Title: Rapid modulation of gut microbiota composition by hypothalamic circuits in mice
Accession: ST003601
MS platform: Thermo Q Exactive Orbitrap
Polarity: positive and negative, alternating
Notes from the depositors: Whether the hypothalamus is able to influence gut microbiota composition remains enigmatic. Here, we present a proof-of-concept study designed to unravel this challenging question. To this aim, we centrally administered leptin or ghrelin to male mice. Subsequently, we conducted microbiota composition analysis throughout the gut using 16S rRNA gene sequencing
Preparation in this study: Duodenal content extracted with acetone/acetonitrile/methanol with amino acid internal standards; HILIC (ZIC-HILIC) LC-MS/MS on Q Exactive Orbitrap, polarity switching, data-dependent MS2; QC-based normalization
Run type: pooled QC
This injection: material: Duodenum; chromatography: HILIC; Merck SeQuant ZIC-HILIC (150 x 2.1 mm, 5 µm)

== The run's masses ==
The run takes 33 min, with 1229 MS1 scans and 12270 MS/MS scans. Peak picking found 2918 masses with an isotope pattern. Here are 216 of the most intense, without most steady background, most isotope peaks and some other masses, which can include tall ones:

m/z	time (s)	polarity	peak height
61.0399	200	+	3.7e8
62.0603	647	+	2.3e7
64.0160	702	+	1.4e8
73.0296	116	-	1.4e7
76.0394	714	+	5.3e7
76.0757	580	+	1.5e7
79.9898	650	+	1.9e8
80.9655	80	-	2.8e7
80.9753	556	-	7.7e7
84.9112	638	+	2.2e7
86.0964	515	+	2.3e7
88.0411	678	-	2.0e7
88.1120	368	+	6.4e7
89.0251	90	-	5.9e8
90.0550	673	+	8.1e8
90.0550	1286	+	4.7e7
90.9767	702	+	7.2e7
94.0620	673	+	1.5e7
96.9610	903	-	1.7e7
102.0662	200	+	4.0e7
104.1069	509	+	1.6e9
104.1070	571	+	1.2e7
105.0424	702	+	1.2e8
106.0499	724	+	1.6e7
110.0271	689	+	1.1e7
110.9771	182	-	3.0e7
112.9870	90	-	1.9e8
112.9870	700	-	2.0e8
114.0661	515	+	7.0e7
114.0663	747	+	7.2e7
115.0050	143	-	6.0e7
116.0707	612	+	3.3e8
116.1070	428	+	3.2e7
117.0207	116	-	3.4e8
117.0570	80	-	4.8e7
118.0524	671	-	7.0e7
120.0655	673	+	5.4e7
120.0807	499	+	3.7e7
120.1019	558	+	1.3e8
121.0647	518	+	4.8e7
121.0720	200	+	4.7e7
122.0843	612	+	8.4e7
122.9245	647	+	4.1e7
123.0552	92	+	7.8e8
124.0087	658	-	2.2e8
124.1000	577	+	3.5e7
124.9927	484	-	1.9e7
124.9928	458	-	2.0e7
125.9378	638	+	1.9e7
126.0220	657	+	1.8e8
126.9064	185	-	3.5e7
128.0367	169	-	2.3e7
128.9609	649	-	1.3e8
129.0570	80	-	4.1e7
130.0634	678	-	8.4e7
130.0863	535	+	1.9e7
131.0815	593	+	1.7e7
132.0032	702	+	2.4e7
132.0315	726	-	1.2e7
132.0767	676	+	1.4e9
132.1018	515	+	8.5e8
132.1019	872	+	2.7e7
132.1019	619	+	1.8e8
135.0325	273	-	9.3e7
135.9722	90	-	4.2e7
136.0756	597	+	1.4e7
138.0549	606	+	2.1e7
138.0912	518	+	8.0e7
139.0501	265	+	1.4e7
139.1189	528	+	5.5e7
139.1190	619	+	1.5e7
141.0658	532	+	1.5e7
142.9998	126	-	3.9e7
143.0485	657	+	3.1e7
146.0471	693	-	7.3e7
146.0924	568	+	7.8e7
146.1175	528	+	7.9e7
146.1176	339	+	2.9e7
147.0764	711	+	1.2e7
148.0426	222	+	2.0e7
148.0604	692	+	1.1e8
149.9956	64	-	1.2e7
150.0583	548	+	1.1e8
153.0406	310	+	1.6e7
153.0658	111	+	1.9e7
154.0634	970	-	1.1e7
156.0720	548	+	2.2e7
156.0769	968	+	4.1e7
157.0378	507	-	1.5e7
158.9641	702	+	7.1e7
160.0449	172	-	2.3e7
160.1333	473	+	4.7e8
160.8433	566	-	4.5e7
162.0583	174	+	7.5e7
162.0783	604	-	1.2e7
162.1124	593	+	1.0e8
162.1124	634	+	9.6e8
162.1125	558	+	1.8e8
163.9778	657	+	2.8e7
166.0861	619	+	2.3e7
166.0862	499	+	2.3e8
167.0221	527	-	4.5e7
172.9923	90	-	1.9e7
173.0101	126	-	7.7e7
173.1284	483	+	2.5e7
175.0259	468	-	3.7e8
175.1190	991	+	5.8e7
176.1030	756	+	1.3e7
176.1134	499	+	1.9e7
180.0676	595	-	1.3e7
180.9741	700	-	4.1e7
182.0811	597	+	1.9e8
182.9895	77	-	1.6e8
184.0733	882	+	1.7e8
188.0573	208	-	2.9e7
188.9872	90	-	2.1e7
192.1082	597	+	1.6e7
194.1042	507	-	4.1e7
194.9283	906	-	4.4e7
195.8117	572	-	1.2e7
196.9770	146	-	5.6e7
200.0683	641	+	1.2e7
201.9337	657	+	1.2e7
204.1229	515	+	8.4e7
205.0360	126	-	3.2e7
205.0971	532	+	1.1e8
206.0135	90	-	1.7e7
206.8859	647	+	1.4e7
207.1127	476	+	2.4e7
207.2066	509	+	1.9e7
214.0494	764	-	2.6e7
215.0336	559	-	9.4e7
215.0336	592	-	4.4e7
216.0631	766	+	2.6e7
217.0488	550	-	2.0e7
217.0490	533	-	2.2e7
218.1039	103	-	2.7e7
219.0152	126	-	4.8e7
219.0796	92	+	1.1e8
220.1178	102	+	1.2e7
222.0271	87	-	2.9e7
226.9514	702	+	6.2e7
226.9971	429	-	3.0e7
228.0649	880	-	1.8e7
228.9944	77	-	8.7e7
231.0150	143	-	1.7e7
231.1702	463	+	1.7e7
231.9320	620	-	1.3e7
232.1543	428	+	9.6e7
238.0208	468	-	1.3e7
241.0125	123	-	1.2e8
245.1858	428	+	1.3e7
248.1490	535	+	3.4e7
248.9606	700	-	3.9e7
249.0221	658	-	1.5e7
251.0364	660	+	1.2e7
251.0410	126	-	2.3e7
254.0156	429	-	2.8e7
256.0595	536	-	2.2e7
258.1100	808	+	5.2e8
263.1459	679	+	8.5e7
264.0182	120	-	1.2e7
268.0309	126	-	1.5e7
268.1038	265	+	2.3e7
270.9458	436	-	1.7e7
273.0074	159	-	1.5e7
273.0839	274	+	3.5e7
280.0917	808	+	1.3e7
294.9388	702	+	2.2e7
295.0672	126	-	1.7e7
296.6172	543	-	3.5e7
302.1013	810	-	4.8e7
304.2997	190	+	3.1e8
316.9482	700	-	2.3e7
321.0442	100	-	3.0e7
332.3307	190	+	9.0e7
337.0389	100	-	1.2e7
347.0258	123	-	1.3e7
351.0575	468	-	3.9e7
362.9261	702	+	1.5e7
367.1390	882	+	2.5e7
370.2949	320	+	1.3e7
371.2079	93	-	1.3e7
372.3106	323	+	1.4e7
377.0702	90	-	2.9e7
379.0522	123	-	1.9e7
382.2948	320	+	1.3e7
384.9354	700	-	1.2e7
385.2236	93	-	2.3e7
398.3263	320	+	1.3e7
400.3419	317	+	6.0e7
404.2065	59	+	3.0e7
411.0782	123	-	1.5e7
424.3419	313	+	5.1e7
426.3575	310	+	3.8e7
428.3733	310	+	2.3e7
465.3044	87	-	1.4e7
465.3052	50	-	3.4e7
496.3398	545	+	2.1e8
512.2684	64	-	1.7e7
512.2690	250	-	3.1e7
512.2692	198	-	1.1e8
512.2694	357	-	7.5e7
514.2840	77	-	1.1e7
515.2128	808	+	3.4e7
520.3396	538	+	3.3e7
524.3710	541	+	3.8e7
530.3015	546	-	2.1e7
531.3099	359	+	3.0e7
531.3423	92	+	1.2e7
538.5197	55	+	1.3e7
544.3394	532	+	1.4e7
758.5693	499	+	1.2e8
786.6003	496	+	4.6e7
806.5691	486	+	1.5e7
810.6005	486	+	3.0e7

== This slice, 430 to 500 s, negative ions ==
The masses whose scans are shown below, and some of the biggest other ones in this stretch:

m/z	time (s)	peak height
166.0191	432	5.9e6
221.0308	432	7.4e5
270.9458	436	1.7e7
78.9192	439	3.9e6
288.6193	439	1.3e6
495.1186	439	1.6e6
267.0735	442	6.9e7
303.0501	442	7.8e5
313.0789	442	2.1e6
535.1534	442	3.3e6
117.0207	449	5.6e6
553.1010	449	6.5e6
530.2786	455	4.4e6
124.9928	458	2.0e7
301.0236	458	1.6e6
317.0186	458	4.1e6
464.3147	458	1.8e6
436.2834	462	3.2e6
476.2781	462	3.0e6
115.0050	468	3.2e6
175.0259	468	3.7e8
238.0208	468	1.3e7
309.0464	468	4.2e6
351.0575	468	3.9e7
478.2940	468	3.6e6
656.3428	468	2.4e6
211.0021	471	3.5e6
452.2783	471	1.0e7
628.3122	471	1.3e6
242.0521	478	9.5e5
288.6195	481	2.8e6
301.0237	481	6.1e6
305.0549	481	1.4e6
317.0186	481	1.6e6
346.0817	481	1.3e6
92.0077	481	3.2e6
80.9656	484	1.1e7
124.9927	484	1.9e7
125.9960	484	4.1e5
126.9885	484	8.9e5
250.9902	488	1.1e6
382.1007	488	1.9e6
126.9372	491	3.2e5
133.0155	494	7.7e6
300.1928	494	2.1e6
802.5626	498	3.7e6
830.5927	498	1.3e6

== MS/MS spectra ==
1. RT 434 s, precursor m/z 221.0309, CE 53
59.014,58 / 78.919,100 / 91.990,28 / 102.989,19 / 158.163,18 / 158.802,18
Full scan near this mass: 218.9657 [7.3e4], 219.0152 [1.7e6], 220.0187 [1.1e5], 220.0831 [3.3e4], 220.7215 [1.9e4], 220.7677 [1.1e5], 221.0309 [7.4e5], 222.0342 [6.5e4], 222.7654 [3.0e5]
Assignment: Composition C7H9O8-; not identified further. This scan alone may not settle the call. Some main peaks are unassigned, so the spectrum may be mixed.

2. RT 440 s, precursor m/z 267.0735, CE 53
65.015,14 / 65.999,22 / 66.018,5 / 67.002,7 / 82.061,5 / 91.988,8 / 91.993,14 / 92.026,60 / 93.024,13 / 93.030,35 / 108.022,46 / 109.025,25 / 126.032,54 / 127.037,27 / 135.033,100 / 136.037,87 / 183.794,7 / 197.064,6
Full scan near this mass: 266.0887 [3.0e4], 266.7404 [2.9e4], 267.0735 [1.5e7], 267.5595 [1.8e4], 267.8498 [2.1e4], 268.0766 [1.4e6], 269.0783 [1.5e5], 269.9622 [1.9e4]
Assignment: [M-H]- of C10H12N4O5, probably Inosine, O=c1nc[nH]c2c1ncn2C1OC(CO)C(O)C1O.
Chance of each structure for C10H12N4O5 [M-H]-:
  0.72 Inosine, O=c1nc[nH]c2c1ncn2C1OC(CO)C(O)C1O
  0.04 2-(hydroxymethyl)-5-(7H-purin-6-yloxy)oxolane-3,4-diol, OCC1OC(Oc2ncnc3nc[nH]c23)C(O)C1O
  0.24 something else
Peaks:
  m/z 135.033 C7H5NO2-•
  m/z 126.032 C6H6O3-•
  m/z 108.022 C6H4O2-•
  m/z 92.026 C4H2N3-
  m/z 65.999 C3NO-
  m/z 65.015 C3HN2-

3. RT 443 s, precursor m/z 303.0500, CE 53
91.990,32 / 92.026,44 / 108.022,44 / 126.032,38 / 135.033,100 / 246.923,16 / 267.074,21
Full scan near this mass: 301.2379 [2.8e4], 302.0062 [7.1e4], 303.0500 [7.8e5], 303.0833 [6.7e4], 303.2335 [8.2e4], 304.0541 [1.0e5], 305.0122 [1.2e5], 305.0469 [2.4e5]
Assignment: Elutes with scan 2, and together they fit one molecule, C10H12N4O5, as [M-H]- there and [M+Cl]- here. Tentatively Inosine, O=c1nc[nH]c2c1ncn2C1OC(CO)C(O)C1O (C10H12N4O5, [M+Cl]-).
Chance of each structure for C10H12N4O5 [M+Cl]-:
  0.52 Inosine, O=c1nc[nH]c2c1ncn2C1OC(CO)C(O)C1O
  0.48 something else
Peaks:
  m/z 267.074 C10H11N4O5-
  m/z 135.033 C4H8ClN2O-
  m/z 108.022 C3H7ClNO-
  m/z 92.026 C4H2N3-
  m/z 91.990 C2H3ClNO-

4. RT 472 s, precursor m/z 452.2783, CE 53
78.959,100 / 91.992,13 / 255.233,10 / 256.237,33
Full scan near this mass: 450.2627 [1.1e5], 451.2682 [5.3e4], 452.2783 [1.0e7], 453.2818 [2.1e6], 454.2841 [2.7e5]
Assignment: Probably PE O-16:0, C21H44NO7P, as [M-H]-. This scan alone may not settle the call.
Peaks:
  m/z 255.233 C16H31O2-
  m/z 78.959 O3P-

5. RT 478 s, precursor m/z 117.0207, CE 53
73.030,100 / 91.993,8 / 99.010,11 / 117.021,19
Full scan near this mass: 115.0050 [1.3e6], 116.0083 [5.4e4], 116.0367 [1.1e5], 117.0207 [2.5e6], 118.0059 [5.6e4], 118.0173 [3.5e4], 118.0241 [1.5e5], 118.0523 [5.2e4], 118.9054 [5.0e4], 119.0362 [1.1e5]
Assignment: Tentative composition C5HN4-. This ion alone may not settle the call.

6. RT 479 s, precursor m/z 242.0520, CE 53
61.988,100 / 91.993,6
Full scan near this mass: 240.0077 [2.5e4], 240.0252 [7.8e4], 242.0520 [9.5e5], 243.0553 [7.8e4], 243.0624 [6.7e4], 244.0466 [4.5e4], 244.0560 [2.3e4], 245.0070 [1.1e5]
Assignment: Tentative composition C6H12NO9-. This scan alone may not settle the call.

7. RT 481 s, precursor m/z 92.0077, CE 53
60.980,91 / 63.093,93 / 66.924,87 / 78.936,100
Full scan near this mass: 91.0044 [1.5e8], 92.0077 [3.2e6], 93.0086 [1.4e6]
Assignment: Reads as inorganic or metal-containing ion.

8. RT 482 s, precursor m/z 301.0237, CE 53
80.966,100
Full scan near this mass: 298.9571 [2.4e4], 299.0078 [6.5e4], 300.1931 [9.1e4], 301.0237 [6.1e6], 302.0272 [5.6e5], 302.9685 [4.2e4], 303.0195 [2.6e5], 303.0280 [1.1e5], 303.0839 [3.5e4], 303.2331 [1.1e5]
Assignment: C8H13O10S-; most likely C8H14O10S as [M-H]-. No structure assigned.
Peaks:
  m/z 80.966 HO3S-

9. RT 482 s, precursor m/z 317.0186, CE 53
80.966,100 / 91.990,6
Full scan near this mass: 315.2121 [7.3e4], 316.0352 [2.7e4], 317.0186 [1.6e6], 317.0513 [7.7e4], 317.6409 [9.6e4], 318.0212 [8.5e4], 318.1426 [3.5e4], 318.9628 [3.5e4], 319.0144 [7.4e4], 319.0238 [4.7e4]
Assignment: Tentative composition C8H13O11S-. This scan alone may not settle the call.
Peaks:
  m/z 80.966 HO3S-

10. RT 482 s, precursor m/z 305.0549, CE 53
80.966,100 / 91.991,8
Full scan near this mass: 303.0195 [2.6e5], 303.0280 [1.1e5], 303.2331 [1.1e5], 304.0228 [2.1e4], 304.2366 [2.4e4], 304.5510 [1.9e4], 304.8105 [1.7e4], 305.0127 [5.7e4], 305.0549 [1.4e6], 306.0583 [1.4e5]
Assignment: Tentative formulas, best first: C8H17O10S-, score 0.24.

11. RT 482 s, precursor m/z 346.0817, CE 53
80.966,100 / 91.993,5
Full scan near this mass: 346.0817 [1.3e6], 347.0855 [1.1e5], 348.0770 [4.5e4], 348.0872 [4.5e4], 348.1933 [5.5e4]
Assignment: No annotation.

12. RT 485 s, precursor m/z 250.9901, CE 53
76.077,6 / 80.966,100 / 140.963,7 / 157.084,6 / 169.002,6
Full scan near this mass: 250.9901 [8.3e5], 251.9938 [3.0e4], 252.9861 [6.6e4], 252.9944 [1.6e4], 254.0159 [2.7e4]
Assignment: Reads as inorganic or metal-containing ion.

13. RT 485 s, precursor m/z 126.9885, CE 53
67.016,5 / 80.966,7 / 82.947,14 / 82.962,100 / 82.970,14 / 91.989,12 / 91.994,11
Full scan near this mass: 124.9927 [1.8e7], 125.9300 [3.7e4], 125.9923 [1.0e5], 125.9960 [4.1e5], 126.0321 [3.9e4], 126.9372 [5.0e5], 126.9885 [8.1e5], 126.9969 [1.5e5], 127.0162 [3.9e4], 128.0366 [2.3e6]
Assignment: Reads as inorganic or metal-containing ion.

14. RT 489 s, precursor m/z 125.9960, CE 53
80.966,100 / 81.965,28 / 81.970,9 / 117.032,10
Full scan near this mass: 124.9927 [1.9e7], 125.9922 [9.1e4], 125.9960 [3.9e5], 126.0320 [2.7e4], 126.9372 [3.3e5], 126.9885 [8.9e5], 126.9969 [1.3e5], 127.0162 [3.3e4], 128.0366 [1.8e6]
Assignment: Reads as inorganic or metal-containing ion.

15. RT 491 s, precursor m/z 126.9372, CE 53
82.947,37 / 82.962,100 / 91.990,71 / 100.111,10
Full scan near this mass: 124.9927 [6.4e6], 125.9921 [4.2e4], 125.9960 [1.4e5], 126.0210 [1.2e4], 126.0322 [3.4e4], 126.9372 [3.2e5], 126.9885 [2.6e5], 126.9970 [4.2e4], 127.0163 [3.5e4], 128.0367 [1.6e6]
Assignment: Reads as inorganic or metal-containing ion. This scan alone may not settle the call. The spectrum may be mixed.

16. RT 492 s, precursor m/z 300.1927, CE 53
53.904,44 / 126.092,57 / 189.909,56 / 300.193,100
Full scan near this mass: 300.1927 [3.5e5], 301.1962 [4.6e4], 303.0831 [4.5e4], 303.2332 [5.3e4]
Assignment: Composition C14H26N3O4-; not identified further. This scan alone may not settle the call.

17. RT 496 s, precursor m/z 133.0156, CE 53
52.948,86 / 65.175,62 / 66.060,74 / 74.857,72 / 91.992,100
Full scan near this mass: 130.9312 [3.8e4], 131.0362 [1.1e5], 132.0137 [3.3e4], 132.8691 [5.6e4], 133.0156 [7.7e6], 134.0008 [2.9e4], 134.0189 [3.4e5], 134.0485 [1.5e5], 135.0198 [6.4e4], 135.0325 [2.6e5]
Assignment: Tentative composition C5HN4O-. This scan alone may not settle the call. Some main peaks are unassigned, so the spectrum may be mixed.

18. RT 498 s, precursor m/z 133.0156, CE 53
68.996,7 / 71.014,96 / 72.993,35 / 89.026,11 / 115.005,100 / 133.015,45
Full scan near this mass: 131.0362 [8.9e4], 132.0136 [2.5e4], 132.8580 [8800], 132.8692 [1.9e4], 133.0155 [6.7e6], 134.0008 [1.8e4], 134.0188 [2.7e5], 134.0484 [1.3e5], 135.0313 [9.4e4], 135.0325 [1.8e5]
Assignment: Tentative composition C5HN4O-. This scan alone may not settle the call.

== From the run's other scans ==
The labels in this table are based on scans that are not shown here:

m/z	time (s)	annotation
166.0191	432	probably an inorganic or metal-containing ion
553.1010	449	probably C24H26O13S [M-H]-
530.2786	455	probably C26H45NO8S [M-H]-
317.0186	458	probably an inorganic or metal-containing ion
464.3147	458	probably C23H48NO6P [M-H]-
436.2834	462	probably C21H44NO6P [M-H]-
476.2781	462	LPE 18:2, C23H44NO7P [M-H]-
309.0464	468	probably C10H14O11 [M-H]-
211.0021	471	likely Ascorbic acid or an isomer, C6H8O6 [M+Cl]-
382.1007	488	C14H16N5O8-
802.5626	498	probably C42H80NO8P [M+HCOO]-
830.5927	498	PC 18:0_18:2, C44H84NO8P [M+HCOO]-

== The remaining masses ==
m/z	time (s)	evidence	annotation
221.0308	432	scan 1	probably C7H9O8- (the spectrum may be mixed)
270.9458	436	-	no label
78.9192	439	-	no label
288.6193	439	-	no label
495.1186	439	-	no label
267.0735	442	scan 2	likely Inosine, C10H12N4O5 [M-H]-
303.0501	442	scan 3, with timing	probably [M+Cl]- of the molecule that gives 267.0735 (likely Inosine)
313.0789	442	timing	probably [M+HCOO]- of the molecule that gives 267.0735 (likely Inosine)
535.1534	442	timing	probably [2M-H]- of the molecule that gives 267.0735 (likely Inosine)
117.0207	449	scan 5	tentatively C5HN4-
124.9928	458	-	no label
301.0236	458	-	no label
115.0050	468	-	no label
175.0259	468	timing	probably [M-H]- of the molecule that gives 211.0021 (likely Ascorbic acid or an isomer)
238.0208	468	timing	probably [M+NO3]- of the molecule that gives 211.0021 (likely Ascorbic acid or an isomer)
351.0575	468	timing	probably [2M-H]- of the molecule that gives 211.0021 (likely Ascorbic acid or an isomer)
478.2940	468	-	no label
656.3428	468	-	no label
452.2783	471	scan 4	likely PE O-16:0, C21H44NO7P [M-H]-
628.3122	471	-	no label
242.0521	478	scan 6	tentatively C6H12NO9-
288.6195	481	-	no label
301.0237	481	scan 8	probably C8H14O10S [M-H]-
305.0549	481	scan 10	no label
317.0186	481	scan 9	tentatively C8H13O11S-
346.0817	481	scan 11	no label
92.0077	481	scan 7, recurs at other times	probably an inorganic or metal-containing ion (perhaps background, or a peak's tail)
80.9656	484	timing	probably an in-source fragment of the molecule that gives 301.0237 (C8H14O10S)
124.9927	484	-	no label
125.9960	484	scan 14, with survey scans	probably an isotope peak of 124.9927
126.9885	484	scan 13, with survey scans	probably an isotope peak of 124.9927
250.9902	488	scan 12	probably an inorganic or metal-containing ion
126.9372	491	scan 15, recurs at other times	probably an inorganic or metal-containing ion (perhaps background, or a peak's tail)
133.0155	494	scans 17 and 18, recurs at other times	tentatively C5HN4O- (the spectrum may be mixed) (perhaps background, or a peak's tail)
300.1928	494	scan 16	probably C14H26N3O4-

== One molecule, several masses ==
- At 442 s, 4 masses probably come from one molecule, likely Inosine (C10H12N4O5): 267.0735 [M-H]-, 313.0789 [M+HCOO]-, 303.0501 [M+Cl]- and 535.1534 [2M-H]-.
- At 471 s, 4 masses probably come from one molecule, likely Ascorbic acid or an isomer (C6H8O6): 211.0021 [M+Cl]-, 175.0259 [M-H]-, 238.0208 [M+NO3]- and 351.0575 [2M-H]-.
- At 481 s, 2 masses probably come from one molecule, C8H14O10S: 301.0237 [M-H]- and 80.9656 fragment.